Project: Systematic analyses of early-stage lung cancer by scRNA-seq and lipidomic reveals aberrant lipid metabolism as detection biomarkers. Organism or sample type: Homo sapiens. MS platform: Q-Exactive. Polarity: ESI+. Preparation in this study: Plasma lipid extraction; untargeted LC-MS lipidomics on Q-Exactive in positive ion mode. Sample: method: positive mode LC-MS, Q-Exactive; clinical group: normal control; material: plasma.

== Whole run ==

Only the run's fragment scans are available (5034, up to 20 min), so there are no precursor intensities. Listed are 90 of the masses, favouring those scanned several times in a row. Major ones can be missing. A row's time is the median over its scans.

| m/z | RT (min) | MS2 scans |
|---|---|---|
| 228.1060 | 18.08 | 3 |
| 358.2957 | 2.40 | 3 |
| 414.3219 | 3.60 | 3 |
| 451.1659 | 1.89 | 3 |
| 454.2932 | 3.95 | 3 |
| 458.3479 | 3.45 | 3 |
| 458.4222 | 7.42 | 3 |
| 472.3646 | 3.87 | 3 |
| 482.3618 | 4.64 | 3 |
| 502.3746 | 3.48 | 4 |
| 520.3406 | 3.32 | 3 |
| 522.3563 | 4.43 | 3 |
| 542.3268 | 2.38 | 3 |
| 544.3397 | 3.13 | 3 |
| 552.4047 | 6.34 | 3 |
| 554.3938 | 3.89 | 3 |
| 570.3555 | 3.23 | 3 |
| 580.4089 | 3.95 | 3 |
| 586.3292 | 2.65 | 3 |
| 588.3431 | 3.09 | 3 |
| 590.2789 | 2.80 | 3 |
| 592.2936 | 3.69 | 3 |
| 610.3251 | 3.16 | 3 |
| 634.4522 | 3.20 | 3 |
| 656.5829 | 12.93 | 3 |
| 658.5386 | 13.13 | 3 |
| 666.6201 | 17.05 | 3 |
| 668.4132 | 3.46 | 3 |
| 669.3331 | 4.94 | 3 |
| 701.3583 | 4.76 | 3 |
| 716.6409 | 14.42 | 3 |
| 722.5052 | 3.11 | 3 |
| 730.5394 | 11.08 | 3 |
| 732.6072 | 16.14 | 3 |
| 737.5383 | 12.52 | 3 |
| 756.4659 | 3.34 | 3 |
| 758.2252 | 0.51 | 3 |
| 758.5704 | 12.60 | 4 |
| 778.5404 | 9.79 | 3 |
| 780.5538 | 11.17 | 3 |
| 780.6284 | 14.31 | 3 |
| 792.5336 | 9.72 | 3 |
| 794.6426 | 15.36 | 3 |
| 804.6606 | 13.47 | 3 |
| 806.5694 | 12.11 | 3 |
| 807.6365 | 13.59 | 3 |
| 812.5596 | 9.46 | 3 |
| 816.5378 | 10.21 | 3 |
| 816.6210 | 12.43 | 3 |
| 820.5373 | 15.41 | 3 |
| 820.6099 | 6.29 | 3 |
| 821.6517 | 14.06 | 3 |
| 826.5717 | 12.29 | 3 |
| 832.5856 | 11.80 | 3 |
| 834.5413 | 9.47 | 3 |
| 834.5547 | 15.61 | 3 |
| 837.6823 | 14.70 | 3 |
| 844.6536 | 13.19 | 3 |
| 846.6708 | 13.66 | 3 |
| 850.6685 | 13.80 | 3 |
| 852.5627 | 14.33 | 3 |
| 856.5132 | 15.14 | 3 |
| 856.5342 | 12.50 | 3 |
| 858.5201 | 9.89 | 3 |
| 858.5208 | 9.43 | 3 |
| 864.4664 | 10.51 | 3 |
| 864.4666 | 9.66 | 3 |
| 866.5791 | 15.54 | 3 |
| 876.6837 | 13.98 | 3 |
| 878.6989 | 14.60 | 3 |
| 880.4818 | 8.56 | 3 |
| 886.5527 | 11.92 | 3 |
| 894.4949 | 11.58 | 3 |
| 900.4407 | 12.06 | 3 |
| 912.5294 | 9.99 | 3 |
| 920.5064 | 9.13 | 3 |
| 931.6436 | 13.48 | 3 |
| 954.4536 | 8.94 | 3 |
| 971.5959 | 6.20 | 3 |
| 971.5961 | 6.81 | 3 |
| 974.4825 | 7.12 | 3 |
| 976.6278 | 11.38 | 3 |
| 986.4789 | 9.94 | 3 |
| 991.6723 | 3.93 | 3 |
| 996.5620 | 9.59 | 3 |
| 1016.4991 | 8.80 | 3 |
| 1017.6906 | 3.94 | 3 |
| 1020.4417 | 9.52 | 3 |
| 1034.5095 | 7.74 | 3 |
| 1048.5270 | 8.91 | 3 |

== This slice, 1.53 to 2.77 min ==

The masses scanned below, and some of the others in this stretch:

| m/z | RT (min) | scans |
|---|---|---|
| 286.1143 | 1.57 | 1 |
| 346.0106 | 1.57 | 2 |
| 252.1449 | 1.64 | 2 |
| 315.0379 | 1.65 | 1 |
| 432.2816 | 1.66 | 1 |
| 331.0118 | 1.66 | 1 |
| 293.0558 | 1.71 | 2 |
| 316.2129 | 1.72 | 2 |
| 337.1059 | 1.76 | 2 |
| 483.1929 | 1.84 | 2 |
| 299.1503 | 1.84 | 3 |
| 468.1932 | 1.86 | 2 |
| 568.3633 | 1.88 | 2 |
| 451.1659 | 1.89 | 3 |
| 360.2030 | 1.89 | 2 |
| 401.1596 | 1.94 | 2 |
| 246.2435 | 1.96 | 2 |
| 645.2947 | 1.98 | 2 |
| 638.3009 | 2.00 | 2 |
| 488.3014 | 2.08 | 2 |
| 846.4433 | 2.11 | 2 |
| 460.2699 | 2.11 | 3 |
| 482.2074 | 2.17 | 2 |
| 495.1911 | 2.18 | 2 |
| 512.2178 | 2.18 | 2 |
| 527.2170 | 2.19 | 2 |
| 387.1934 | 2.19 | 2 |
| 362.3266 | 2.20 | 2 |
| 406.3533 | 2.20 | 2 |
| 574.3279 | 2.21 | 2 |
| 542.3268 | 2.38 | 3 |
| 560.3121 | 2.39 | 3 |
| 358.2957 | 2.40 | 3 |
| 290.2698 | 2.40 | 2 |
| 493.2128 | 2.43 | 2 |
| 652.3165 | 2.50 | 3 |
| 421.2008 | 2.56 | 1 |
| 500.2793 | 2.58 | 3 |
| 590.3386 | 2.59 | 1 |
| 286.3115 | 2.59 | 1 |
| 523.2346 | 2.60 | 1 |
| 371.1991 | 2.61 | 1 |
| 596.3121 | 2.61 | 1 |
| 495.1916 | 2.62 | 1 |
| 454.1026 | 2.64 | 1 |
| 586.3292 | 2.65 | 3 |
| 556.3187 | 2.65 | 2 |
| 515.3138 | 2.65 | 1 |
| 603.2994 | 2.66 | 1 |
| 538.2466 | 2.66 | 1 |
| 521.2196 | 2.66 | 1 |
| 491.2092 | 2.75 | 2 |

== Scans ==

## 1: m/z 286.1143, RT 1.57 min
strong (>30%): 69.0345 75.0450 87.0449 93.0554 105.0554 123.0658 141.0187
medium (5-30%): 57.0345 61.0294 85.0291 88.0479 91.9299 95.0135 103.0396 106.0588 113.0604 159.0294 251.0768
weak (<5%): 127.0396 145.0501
C9H20NO9+; most likely C9H16O9 as [M+NH4]+. No structure assigned. A better scan would help confirm this.
Fragment ions:
- 57.0345: C3H5O+
- 61.0294: C2H5O2+
- 69.0345: C4H5O+
- 75.0450: C3H7O2+
- 85.0291: C4H5O2+
- 87.0449: C4H7O2+
- 93.0554: C3H9O3+
- 95.0135: C5H3O2+
- 103.0396: C4H7O3+
- 105.0554: C4H9O3+
- 113.0604: C6H9O2+
- 123.0658: C4H11O4+
- 127.0396: C6H7O3+
- 141.0187: C6H5O4+
- 145.0501: C6H9O4+
- 159.0294: C6H7O5+
- 251.0768: C9H15O8+ (loss of H2O + NH3)

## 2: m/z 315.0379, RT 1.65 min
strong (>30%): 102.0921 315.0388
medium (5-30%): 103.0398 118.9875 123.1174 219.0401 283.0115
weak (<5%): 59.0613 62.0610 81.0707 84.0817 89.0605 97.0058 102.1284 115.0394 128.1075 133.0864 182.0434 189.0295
Tentative composition C7H18NaO8P2+.

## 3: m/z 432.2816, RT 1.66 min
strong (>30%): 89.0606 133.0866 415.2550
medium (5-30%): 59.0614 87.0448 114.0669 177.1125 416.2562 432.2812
[M+NH4]+ of C18H38O10, probably Nonaethylene glycol, OCCOCCOCCOCCOCCOCCOCCOCCOCCO. Class: Organooxygen compounds.
Fragment ions:
- 87.0448: C4H7O2+
- 89.0606: C4H9O2+
- 133.0866: C6H13O3+
- 177.1125: C8H17O4+
- 415.2550: C18H39O10+ (loss of NH3)
- 432.2812: C18H42NO10+ (precursor)
Candidates for C18H38O10 [M+NH4]+, with the chance of each:
- Nonaethylene glycol, OCCOCCOCCOCCOCCOCCOCCOCCOCCO, p=86%
- something else, p=14%

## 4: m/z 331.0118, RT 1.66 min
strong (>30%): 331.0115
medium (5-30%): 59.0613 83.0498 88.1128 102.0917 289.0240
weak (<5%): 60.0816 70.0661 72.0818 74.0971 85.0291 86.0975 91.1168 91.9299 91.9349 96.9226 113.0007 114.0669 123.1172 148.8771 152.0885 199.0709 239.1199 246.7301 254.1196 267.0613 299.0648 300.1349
By mass alone: 88.1128 C5H14N+, 86.0975 C5H12N+, 85.0291 C4H5O2+, 74.0971 C4H12N+, 72.0818 C4H10N+, 70.0661 C4H8N+, 60.0816 C3H10N+, 59.0613 C2H7N2+. Commonly read as 70.0661 (proline immonium), though other structures fit.

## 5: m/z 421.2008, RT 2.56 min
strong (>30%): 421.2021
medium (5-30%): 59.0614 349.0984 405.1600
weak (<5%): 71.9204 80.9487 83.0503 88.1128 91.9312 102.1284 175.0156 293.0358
By mass alone: 102.1284 C6H16N+, 88.1128 C5H14N+, 59.0614 C2H7N2+.

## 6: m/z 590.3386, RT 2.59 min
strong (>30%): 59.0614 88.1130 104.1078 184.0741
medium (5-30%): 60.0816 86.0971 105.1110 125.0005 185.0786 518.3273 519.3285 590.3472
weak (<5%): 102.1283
By mass alone: 104.1078 C5H14NO+, 88.1130 C5H14N+, 86.0971 C5H12N+, 60.0816 C3H10N+, 59.0614 C2H7N2+. Commonly read as 104.1078 (choline), though other structures fit.

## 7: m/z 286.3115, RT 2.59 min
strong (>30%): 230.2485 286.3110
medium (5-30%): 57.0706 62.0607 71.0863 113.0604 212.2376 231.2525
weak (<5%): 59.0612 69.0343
Tentative composition C18H40NO+.
Fragment ions:
- 57.0706: C4H9+
- 62.0607: C2H8NO+
- 71.0863: C5H11+
- 212.2376: C14H30N+ (loss of C4H10O)
- 230.2485: C14H32NO+ (loss of C4H8)
- 286.3110: C18H40NO+ (precursor)

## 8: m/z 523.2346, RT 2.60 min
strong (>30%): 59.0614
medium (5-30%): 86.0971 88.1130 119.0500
By mass alone: 88.1130 C5H14N+, 86.0971 C5H12N+, 59.0614 C2H7N2+.

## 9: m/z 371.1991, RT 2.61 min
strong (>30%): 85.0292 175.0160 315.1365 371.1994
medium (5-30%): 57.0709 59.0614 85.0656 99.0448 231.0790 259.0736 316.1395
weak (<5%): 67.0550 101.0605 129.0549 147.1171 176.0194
C21H27N2O4+; most likely C21H26N2O4 as [M+H]+. No structure assigned.
Fragment ions:
- 57.0709: C4H9+
- 59.0614: C2H7N2+
- 85.0292: C4H5O2+
- 85.0656: C5H9O+
- 99.0448: C5H7O2+
- 101.0605: C5H9O2+
- 129.0549: C6H9O3+
- 231.0790: C12H11N2O3+
- 259.0736: C13H11N2O4+
- 315.1365: C17H19N2O4+ (loss of C4H8)
- 371.1994: C21H27N2O4+ (precursor)

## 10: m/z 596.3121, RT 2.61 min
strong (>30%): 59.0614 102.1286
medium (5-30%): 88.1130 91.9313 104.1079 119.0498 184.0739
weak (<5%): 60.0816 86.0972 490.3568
Tentative composition C26H53ClNNaO8P+. This ion alone may not settle the call. Much of the strong signal is not assigned to this ion.

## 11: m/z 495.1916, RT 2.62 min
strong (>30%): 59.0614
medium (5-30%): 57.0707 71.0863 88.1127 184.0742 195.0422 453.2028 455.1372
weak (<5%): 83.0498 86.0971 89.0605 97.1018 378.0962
By mass alone: 88.1127 C5H14N+, 71.0863 C5H11+, 59.0614 C2H7N2+, 57.0707 C4H9+.

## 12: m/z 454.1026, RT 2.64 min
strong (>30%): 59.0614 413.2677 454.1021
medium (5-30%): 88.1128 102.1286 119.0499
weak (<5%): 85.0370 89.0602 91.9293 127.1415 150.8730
By mass alone: 102.1286 C6H16N+, 88.1128 C5H14N+, 59.0614 C2H7N2+.

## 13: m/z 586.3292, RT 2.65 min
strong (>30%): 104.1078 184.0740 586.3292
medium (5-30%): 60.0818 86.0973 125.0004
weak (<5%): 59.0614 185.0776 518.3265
By mass alone: 104.1078 C5H14NO+, 86.0973 C5H12N+, 60.0818 C3H10N+. Commonly read as 104.1078 (choline), though other structures fit.

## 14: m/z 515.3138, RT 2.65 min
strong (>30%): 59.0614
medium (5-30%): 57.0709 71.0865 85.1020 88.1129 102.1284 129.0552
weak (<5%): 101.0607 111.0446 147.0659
Tentative composition C29H48KO5+. This ion alone may not settle the call. Much of the strong signal is not assigned to this ion.

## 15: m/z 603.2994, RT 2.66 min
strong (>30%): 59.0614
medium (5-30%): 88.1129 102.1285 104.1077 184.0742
By mass alone: 104.1077 C5H14NO+, 102.1285 C6H16N+, 88.1129 C5H14N+, 59.0614 C2H7N2+.

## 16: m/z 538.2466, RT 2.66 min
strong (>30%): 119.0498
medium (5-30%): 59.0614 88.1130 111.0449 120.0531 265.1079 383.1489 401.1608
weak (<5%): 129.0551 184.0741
Tentative composition C30H36NO8+.
Fragment ions:
- 111.0449: C6H7O2+
- 119.0498: C8H7O+
- 265.1079: C14H17O5+
- 383.1489: C22H23O6+
- 401.1608: C22H25O7+

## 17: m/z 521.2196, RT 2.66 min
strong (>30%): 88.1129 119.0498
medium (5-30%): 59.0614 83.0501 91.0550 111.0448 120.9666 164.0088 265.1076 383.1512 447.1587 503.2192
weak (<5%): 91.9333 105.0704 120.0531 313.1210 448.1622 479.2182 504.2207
By mass alone: 91.0550 C7H7+, 88.1129 C5H14N+, 59.0614 C2H7N2+.

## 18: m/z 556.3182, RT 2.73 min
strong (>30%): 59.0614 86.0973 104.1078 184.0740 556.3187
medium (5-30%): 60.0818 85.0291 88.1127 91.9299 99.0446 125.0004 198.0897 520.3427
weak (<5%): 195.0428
Tentative composition C26H52ClNO7P+. This ion alone may not settle the call.
Fragment ions:
- 60.0818: C3H10N+
- 85.0291: C4H5O2+
- 86.0973: C5H12N+
- 88.1127: C5H14N+
- 99.0446: C5H7O2+
- 104.1078: C5H14NO+
- 520.3427: C26H51NO7P+ (loss of HCl)
- 556.3187: C26H52ClNO7P+ (precursor)

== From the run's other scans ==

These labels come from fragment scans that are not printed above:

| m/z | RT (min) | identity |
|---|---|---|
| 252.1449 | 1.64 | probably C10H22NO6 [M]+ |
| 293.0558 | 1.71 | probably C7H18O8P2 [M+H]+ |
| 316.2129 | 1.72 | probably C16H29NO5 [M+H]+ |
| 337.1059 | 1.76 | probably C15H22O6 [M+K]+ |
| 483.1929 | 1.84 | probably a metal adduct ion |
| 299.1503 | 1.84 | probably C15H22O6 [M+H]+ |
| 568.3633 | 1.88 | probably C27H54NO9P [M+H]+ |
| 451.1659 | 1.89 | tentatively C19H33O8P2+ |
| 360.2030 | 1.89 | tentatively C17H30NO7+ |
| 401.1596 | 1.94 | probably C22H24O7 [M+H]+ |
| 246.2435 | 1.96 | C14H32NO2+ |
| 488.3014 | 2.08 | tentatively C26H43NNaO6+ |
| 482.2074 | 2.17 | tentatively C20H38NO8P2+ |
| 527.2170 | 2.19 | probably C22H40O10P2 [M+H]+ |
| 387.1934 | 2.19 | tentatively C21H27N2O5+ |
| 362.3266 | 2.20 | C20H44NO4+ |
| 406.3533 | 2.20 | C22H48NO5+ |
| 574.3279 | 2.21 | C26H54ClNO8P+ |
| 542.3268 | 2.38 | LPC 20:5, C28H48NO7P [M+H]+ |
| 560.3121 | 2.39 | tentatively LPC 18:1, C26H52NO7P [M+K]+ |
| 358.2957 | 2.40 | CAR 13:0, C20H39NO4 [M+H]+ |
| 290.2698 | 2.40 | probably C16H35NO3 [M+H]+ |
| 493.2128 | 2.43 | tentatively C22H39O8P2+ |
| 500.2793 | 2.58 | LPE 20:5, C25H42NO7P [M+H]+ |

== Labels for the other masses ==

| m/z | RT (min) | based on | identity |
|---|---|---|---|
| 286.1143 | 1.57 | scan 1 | probably C9H16O9 [M+NH4]+ |
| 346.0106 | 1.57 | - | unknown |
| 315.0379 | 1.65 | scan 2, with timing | probably [M+Na]+ of the molecule that gives 293.0558 (C7H18O8P2) |
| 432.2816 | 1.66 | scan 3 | likely Nonaethylene glycol, C18H38O10 [M+NH4]+, usually a lab contaminant |
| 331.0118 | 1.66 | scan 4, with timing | probably [M+K]+ of the molecule that gives 293.0558 (C7H18O8P2) |
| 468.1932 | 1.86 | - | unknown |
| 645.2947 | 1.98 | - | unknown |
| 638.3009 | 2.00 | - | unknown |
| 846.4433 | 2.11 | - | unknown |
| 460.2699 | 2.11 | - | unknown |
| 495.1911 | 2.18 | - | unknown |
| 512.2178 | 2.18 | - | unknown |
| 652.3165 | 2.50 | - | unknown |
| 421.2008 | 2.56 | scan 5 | unknown |
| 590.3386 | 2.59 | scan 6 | unknown |
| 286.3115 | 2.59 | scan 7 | tentatively C18H40NO+ |
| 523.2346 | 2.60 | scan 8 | unknown |
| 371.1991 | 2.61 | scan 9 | probably C21H26N2O4 [M+H]+ |
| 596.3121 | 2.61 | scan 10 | tentatively C26H53ClNNaO8P+ (the spectrum may be mixed) |
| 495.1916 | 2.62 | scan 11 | unknown |
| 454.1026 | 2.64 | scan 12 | unknown |
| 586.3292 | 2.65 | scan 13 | unknown |
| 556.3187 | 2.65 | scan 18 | tentatively C26H52ClNO7P+ |
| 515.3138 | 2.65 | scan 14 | tentatively C29H48KO5+ (the spectrum may be mixed) |
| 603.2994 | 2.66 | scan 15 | unknown |
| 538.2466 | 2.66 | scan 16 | tentatively C30H36NO8+ |
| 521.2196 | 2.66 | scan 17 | unknown |
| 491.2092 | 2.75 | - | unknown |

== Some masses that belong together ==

- At 1.71 min, 3 masses probably come from one molecule, C7H18O8P2: 293.0558 [M+H]+, 315.0379 [M+Na]+ and 331.0118 [M+K]+.